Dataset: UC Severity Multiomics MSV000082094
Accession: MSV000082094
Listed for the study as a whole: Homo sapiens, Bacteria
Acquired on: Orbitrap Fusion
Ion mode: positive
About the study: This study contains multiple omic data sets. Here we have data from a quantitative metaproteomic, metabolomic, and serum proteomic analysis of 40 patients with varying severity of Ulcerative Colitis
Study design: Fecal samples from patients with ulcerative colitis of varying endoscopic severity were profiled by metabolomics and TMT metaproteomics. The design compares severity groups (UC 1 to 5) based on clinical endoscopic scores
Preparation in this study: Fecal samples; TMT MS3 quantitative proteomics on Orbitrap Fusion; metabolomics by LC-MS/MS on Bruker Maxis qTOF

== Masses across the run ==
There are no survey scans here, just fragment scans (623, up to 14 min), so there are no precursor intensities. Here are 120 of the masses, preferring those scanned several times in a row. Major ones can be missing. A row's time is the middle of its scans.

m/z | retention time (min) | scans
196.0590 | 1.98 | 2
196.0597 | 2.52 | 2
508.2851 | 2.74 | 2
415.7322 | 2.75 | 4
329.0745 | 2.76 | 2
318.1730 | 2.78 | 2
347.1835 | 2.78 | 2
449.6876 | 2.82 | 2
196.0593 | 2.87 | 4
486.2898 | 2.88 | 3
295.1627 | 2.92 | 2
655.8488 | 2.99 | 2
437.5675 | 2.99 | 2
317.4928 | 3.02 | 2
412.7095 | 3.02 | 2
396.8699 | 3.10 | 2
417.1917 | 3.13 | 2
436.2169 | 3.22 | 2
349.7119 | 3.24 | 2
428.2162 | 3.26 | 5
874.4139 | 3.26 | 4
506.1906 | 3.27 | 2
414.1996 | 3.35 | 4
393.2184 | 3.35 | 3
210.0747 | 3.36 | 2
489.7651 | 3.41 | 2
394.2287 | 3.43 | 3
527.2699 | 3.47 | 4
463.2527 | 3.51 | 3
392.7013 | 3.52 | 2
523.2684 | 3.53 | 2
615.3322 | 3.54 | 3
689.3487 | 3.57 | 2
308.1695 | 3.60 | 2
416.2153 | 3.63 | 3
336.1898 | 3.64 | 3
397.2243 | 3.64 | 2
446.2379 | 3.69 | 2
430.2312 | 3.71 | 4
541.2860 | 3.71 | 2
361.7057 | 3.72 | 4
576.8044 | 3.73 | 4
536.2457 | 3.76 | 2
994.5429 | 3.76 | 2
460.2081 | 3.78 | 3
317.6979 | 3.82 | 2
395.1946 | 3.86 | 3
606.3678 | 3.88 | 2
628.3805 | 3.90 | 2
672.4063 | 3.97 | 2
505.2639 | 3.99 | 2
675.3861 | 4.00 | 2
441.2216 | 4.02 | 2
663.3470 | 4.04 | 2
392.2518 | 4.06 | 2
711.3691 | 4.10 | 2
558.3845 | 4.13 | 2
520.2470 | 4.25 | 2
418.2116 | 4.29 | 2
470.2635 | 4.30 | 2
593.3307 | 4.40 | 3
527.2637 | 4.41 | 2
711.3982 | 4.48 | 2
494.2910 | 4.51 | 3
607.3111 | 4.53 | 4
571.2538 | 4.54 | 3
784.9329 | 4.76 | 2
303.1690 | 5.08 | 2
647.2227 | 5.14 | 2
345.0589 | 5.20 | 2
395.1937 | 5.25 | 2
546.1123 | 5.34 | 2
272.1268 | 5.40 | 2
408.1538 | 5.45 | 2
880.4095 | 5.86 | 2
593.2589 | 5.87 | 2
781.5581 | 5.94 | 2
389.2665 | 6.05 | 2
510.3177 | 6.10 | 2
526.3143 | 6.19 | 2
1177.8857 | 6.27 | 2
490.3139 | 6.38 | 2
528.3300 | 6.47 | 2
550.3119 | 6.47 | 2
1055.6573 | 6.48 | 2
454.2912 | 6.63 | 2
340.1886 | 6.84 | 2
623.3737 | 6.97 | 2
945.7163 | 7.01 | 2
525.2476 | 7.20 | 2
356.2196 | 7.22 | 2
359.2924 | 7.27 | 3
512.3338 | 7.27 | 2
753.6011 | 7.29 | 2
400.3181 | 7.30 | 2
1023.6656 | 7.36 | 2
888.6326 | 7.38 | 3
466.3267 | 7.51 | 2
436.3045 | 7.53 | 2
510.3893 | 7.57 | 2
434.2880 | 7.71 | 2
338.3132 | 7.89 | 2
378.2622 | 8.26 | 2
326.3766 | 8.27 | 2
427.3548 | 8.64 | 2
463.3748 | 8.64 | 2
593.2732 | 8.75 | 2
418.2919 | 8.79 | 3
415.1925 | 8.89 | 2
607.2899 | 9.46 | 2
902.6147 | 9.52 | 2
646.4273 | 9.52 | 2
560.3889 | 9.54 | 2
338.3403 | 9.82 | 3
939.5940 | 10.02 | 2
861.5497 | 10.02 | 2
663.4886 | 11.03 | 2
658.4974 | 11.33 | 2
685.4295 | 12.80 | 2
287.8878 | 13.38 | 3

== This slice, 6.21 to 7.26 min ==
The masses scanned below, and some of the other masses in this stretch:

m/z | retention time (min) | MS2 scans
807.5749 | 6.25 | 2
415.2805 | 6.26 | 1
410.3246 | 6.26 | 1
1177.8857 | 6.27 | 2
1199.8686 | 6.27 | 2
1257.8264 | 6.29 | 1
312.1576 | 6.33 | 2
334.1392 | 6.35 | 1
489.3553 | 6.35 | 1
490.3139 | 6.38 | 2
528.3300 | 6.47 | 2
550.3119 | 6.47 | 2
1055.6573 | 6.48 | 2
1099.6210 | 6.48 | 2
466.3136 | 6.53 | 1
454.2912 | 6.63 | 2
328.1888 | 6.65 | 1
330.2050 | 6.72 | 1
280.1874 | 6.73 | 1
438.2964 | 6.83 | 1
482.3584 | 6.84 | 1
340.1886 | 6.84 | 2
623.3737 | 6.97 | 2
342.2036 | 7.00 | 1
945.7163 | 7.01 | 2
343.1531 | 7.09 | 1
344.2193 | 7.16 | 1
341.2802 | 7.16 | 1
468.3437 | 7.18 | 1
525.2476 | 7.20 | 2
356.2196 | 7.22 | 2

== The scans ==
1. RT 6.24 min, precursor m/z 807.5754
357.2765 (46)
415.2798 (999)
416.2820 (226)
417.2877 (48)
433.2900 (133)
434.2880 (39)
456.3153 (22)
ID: Ion formula C48H80NaO8+; adduct and structure open. (p = 0.97).
Peak formulas, by exact mass: 415.2798 C24H40NaO4+; 433.2900 C24H42NaO5+

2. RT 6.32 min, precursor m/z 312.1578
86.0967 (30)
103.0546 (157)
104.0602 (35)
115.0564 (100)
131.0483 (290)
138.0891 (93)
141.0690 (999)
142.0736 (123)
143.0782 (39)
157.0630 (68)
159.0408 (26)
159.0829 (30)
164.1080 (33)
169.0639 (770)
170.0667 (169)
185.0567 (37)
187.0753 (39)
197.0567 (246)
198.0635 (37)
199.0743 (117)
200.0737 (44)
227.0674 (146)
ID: Ion formula C19H22NO3+; adduct and structure open. (p = 0.98). Class: Benzodioxoles. A better scan would help confirm this.
Peak formulas, by exact mass: 103.0546 C8H7+; 131.0483 C9H7O+; 141.0690 C11H9+; 169.0639 C12H9O+; 199.0743 C13H11O2+

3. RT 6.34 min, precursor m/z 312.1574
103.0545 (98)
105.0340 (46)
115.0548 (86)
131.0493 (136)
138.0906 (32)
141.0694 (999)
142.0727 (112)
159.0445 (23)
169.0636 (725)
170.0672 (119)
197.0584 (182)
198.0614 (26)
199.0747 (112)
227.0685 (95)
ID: Ion formula C19H22NO3+; adduct and structure open. (p = 1.00).
Peak formulas, by exact mass: 103.0545 C8H7+; 105.0340 C7H5O+; 115.0548 C9H7+; 131.0493 C9H7O+; 141.0694 C11H9+; 169.0636 C12H9O+; 197.0584 C13H9O2+; 199.0747 C13H11O2+

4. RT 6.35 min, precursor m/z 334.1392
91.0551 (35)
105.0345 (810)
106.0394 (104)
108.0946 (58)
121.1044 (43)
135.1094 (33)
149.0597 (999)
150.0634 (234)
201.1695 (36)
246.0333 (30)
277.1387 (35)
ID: Ion formula C19H21NNaO3+; adduct and structure open. This ion alone may not settle the call.

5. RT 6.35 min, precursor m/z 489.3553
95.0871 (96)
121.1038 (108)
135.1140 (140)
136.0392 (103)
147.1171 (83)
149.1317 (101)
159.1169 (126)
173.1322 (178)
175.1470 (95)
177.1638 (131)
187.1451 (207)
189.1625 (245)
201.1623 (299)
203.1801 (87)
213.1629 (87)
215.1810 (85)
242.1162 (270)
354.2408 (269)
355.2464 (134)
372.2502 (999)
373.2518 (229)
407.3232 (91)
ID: C30H49O5+; most likely C30H48O5 as [M+H]+. No structure assigned.

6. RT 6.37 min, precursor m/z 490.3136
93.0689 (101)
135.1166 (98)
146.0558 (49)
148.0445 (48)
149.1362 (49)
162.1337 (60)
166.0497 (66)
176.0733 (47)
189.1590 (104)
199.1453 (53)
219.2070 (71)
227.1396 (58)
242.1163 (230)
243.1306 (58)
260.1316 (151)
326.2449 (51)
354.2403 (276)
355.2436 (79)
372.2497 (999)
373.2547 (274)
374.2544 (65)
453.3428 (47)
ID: Ion formula probably C28H44NO6+. A better scan would help confirm this. (p = 0.89).
Peak formulas, by exact mass: 93.0689 C7H9+; 135.1166 C10H15+; 166.0497 C8H8NO3+; 242.1163 C15H16NO2+; 354.2403 C23H32NO2+

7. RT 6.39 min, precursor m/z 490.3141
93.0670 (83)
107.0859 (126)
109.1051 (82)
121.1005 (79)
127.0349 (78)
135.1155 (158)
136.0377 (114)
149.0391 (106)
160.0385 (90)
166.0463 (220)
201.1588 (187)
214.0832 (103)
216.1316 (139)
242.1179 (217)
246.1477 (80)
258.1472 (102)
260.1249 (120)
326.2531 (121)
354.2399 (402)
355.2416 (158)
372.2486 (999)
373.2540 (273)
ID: Ion formula C28H44NO6+; adduct and structure open. (p = 0.90).
Peak formulas, by exact mass: 107.0859 C8H11+; 121.1005 C9H13+; 135.1155 C10H15+; 160.0385 C9H6NO2+; 214.0832 C10H14O5+•; 242.1179 C15H16NO2+; 246.1477 C15H20NO2+; 258.1472 C16H20NO2+; 354.2399 C20H34O5+•

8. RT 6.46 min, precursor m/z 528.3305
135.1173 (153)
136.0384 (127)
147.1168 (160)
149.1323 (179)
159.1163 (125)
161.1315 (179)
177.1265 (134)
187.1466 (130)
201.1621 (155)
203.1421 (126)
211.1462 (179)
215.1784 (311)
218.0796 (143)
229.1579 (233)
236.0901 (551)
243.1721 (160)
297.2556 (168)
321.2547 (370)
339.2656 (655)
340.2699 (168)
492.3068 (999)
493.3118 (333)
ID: C31H46NO6+; most likely C31H45NO6 as [M+H]+. No structure assigned. (p = 0.97). Class: Steroids and steroid derivatives.
Structure candidates for C31H45NO6 [M+H]+, most likely first: 18% CC(CCC(=O)Nc1ccc(O)c(C(=O)O)c1)C1CCC2C3CCC4CC(O)CCC4(C)C3CC(O)C12C (in silico); 6% CC(CCC(=O)Nc1ccc(O)c(C(=O)O)c1)C1CCC2C3C(O)CC4CC(O)CCC4(C)C3CCC12C; 76% not listed
Peak formulas, by exact mass: 135.1173 C10H15+; 136.0384 C7H6NO2+; 147.1168 C11H15+; 149.1323 C11H17+; 159.1163 C12H15+; 161.1315 C12H17+; 177.1265 C12H17O+; 187.1466 C14H19+; 203.1421 C14H19O+; 215.1784 C16H23+; 218.0796 C12H12NO3+; 229.1579 C16H21O+; 236.0901 C12H14NO4+; 297.2556 C22H33+

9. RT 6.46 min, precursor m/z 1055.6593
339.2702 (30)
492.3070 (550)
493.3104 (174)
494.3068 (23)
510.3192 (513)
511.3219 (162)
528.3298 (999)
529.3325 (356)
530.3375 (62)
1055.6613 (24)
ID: C28H49NO6S, [2M+H]+: CC(CCC(=O)NCC(C)(C)S(=O)(=O)O)C1CCC2C3C(O)CC4CC(O)CCC4(C)C3CCC12C or an isomer (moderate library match).
Peak formulas, by exact mass: 339.2702 C21H39OS+; 1055.6613 C56H99N2O12S2+ (precursor)

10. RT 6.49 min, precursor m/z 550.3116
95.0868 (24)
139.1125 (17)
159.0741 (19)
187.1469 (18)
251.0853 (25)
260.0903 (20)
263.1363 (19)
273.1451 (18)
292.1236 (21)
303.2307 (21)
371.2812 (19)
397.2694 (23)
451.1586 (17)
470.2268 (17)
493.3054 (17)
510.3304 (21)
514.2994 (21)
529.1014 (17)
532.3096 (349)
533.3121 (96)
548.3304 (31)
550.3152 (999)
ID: Comes out with scan 8, and the two masses fit one molecule, C31H45NO6, as [M+H]+ there and [M+Na]+ here. The ion is then C31H45NNaO6+.

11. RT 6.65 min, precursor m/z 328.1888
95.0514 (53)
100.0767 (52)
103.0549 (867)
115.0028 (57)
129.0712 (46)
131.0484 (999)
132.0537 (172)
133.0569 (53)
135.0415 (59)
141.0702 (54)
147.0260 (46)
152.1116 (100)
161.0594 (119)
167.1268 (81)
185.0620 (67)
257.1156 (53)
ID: Ion formula probably C20H26NO3+. This spectrum alone may not be enough to confirm it. (p = 0.52).
Peak formulas, by exact mass: 103.0549 C8H7+; 131.0484 C9H7O+; 141.0702 C11H9+; 161.0594 C10H9O2+; 257.1156 C16H17O3+

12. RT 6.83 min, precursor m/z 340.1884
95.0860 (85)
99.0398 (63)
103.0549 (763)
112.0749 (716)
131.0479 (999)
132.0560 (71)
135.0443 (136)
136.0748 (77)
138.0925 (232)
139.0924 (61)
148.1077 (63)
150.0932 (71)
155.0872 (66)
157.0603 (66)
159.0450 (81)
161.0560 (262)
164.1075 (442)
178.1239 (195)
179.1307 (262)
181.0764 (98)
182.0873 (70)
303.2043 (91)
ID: Ion formula C21H26NO3+; adduct and structure open. (p = 0.96). Class: Benzodioxoles. A better scan would help confirm this.
Peak formulas, by exact mass: 95.0860 C7H11+; 112.0749 C6H10NO+; 131.0479 C9H7O+; 135.0443 C8H7O2+; 136.0748 C8H10NO+; 164.1075 C10H14NO+; 179.1307 C11H17NO+•

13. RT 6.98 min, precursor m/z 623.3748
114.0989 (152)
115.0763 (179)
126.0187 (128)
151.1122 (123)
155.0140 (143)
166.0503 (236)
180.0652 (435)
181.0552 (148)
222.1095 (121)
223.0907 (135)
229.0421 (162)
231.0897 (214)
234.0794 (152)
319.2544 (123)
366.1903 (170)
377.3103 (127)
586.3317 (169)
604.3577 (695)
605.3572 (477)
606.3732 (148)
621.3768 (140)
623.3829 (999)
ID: Low-mass fragments fit 126.0187 C5H4NO3+.

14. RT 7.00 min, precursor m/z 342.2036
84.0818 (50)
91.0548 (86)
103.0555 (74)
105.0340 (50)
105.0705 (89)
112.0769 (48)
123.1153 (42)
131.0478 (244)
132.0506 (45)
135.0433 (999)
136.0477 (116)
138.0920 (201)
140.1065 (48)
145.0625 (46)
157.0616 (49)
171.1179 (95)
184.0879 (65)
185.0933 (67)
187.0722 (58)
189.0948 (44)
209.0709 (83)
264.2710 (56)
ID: Ion formula probably C21H28NO3+. (p = 0.87). Class: Benzodioxoles. A better scan would help confirm this.
Peak formulas, by exact mass: 91.0548 C7H7+; 105.0340 C7H5O+; 105.0705 C8H9+; 131.0478 C9H7O+; 135.0433 C8H7O2+; 140.1065 C8H14NO+

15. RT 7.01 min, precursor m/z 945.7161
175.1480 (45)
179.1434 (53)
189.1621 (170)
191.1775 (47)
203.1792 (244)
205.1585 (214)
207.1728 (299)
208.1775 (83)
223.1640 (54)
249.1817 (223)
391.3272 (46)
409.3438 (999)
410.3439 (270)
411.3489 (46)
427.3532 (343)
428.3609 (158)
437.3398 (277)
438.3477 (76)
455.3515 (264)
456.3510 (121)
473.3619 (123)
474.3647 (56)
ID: Ion formula C60H97O8+; adduct and structure open. (p = 0.97).
Peak formulas, by exact mass: 175.1480 C13H19+; 179.1434 C12H19O+; 203.1792 C15H23+; 205.1585 C14H21O+; 207.1728 C14H23O+; 409.3438 C29H45O+; 437.3398 C30H45O2+; 455.3515 C30H47O3+; 473.3619 C30H49O4+

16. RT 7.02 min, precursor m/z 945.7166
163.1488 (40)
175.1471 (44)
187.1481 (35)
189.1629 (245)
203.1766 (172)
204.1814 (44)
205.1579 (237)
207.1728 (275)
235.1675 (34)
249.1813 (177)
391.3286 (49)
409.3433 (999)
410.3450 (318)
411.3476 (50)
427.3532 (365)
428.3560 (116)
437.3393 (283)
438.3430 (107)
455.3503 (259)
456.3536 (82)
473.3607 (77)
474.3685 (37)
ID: Ion formula C60H97O8+; adduct and structure open.

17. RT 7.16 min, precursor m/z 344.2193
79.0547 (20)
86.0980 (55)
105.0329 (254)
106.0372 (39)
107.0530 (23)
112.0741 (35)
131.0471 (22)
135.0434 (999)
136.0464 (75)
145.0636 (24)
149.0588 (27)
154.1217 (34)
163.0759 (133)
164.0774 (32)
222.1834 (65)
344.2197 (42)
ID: Ion formula C21H30NO3+; adduct and structure open. (p = 1.00). Class: Benzodioxoles.
Peak formulas, by exact mass: 105.0329 C7H5O+; 135.0434 C8H7O2+; 344.2197 C21H30NO3+ (precursor)

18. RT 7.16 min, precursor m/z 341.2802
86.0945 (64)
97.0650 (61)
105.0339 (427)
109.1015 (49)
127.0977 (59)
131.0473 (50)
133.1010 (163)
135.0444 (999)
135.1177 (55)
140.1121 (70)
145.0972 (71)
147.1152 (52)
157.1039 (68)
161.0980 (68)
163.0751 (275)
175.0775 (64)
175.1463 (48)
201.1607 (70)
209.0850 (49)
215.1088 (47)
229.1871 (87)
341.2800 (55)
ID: Low-mass fragments fit 133.1010 C10H13+, 97.0650 C6H9O+.

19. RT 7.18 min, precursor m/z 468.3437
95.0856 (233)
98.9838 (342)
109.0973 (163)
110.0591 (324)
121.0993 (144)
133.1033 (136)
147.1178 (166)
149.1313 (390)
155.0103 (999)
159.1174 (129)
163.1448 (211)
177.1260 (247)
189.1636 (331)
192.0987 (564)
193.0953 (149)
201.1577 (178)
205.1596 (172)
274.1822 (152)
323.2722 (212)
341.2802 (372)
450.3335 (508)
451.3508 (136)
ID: Candidate ion formulas, none certain: C23H51NO6P+, score 0.79. Top candidate: [M+H]+ of C23H50NO6P. If C23H51NO6P+: assigned ions: 450.3335 C23H49NO5P+, 189.1636 C14H21+, 177.1260 C12H17O+, 155.0103 C3H8O5P+, 149.1313 C11H17+, 110.0591 C6H8NO+, 98.9838 H4O4P+, 95.0856 C7H11+. Precursor loses H2O to 450.3335.

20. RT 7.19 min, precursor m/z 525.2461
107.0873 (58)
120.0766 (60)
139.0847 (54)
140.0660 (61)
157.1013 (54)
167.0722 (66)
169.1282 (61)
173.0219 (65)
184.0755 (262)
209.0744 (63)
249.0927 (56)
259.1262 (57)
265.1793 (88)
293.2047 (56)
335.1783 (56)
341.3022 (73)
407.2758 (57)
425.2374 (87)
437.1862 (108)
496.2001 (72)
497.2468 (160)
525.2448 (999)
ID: Low-mass fragments fit 157.1013 C12H13+.

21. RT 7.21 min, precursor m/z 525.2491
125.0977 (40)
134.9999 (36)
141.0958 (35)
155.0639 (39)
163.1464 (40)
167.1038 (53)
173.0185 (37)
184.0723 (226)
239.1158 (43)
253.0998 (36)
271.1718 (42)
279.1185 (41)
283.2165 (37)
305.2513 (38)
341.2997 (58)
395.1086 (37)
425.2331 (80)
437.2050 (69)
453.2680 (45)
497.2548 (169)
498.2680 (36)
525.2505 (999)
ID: Precursor loses CO to 497.2548.

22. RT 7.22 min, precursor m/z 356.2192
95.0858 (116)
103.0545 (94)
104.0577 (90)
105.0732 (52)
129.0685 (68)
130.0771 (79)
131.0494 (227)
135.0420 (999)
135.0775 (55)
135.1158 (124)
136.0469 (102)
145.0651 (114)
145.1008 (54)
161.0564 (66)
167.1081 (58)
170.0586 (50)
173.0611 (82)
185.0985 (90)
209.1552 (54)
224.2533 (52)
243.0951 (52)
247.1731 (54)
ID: Ion formula probably C22H30NO3+. Much of the strong signal is not assigned to this ion.

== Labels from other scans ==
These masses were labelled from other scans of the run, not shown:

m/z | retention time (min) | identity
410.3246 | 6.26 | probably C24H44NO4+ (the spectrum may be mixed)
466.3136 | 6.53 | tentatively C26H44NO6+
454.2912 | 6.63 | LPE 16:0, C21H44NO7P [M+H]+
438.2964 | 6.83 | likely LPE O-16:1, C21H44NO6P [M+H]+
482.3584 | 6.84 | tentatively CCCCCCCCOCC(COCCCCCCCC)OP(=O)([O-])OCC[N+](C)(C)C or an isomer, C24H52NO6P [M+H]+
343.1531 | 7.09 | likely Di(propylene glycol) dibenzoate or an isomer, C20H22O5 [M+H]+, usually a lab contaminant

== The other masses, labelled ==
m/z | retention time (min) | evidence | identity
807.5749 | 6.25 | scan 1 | C48H80NaO8+
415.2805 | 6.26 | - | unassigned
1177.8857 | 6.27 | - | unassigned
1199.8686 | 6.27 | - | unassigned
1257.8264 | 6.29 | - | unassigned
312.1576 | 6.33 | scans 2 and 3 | probably C19H22NO3+
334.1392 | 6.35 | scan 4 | probably C19H21NNaO3+
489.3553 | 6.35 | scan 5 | probably C30H48O5 [M+H]+
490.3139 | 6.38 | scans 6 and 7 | tentatively C28H44NO6+
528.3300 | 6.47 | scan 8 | probably C31H45NO6 [M+H]+
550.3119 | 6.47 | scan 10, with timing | probably [M+Na]+ of the molecule that gives 528.3300 (C31H45NO6)
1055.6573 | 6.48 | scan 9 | tentatively CC(CCC(=O)NCC(C)(C)S(=O)(=O)O)C1CCC2C3C(O)CC4CC(O)CCC4(C)C3CCC12C or an isomer, C28H49NO6S [2M+H]+
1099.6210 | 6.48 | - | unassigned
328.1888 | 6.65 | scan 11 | tentatively C20H26NO3+
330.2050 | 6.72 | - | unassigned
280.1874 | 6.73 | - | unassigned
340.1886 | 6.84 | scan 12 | probably C21H26NO3+
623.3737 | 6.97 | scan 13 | unassigned
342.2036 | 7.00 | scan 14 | tentatively C21H28NO3+
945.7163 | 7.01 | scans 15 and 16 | C60H97O8+
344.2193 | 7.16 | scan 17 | C21H30NO3+
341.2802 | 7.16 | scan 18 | unassigned
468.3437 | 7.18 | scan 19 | unassigned
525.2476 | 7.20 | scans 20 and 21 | unassigned
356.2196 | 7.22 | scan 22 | tentatively C22H30NO3+ (the spectrum may be mixed)

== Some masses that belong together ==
- At 6.47 min, 2 masses probably come from one molecule, C31H45NO6: 528.3300 [M+H]+ and 550.3119 [M+Na]+.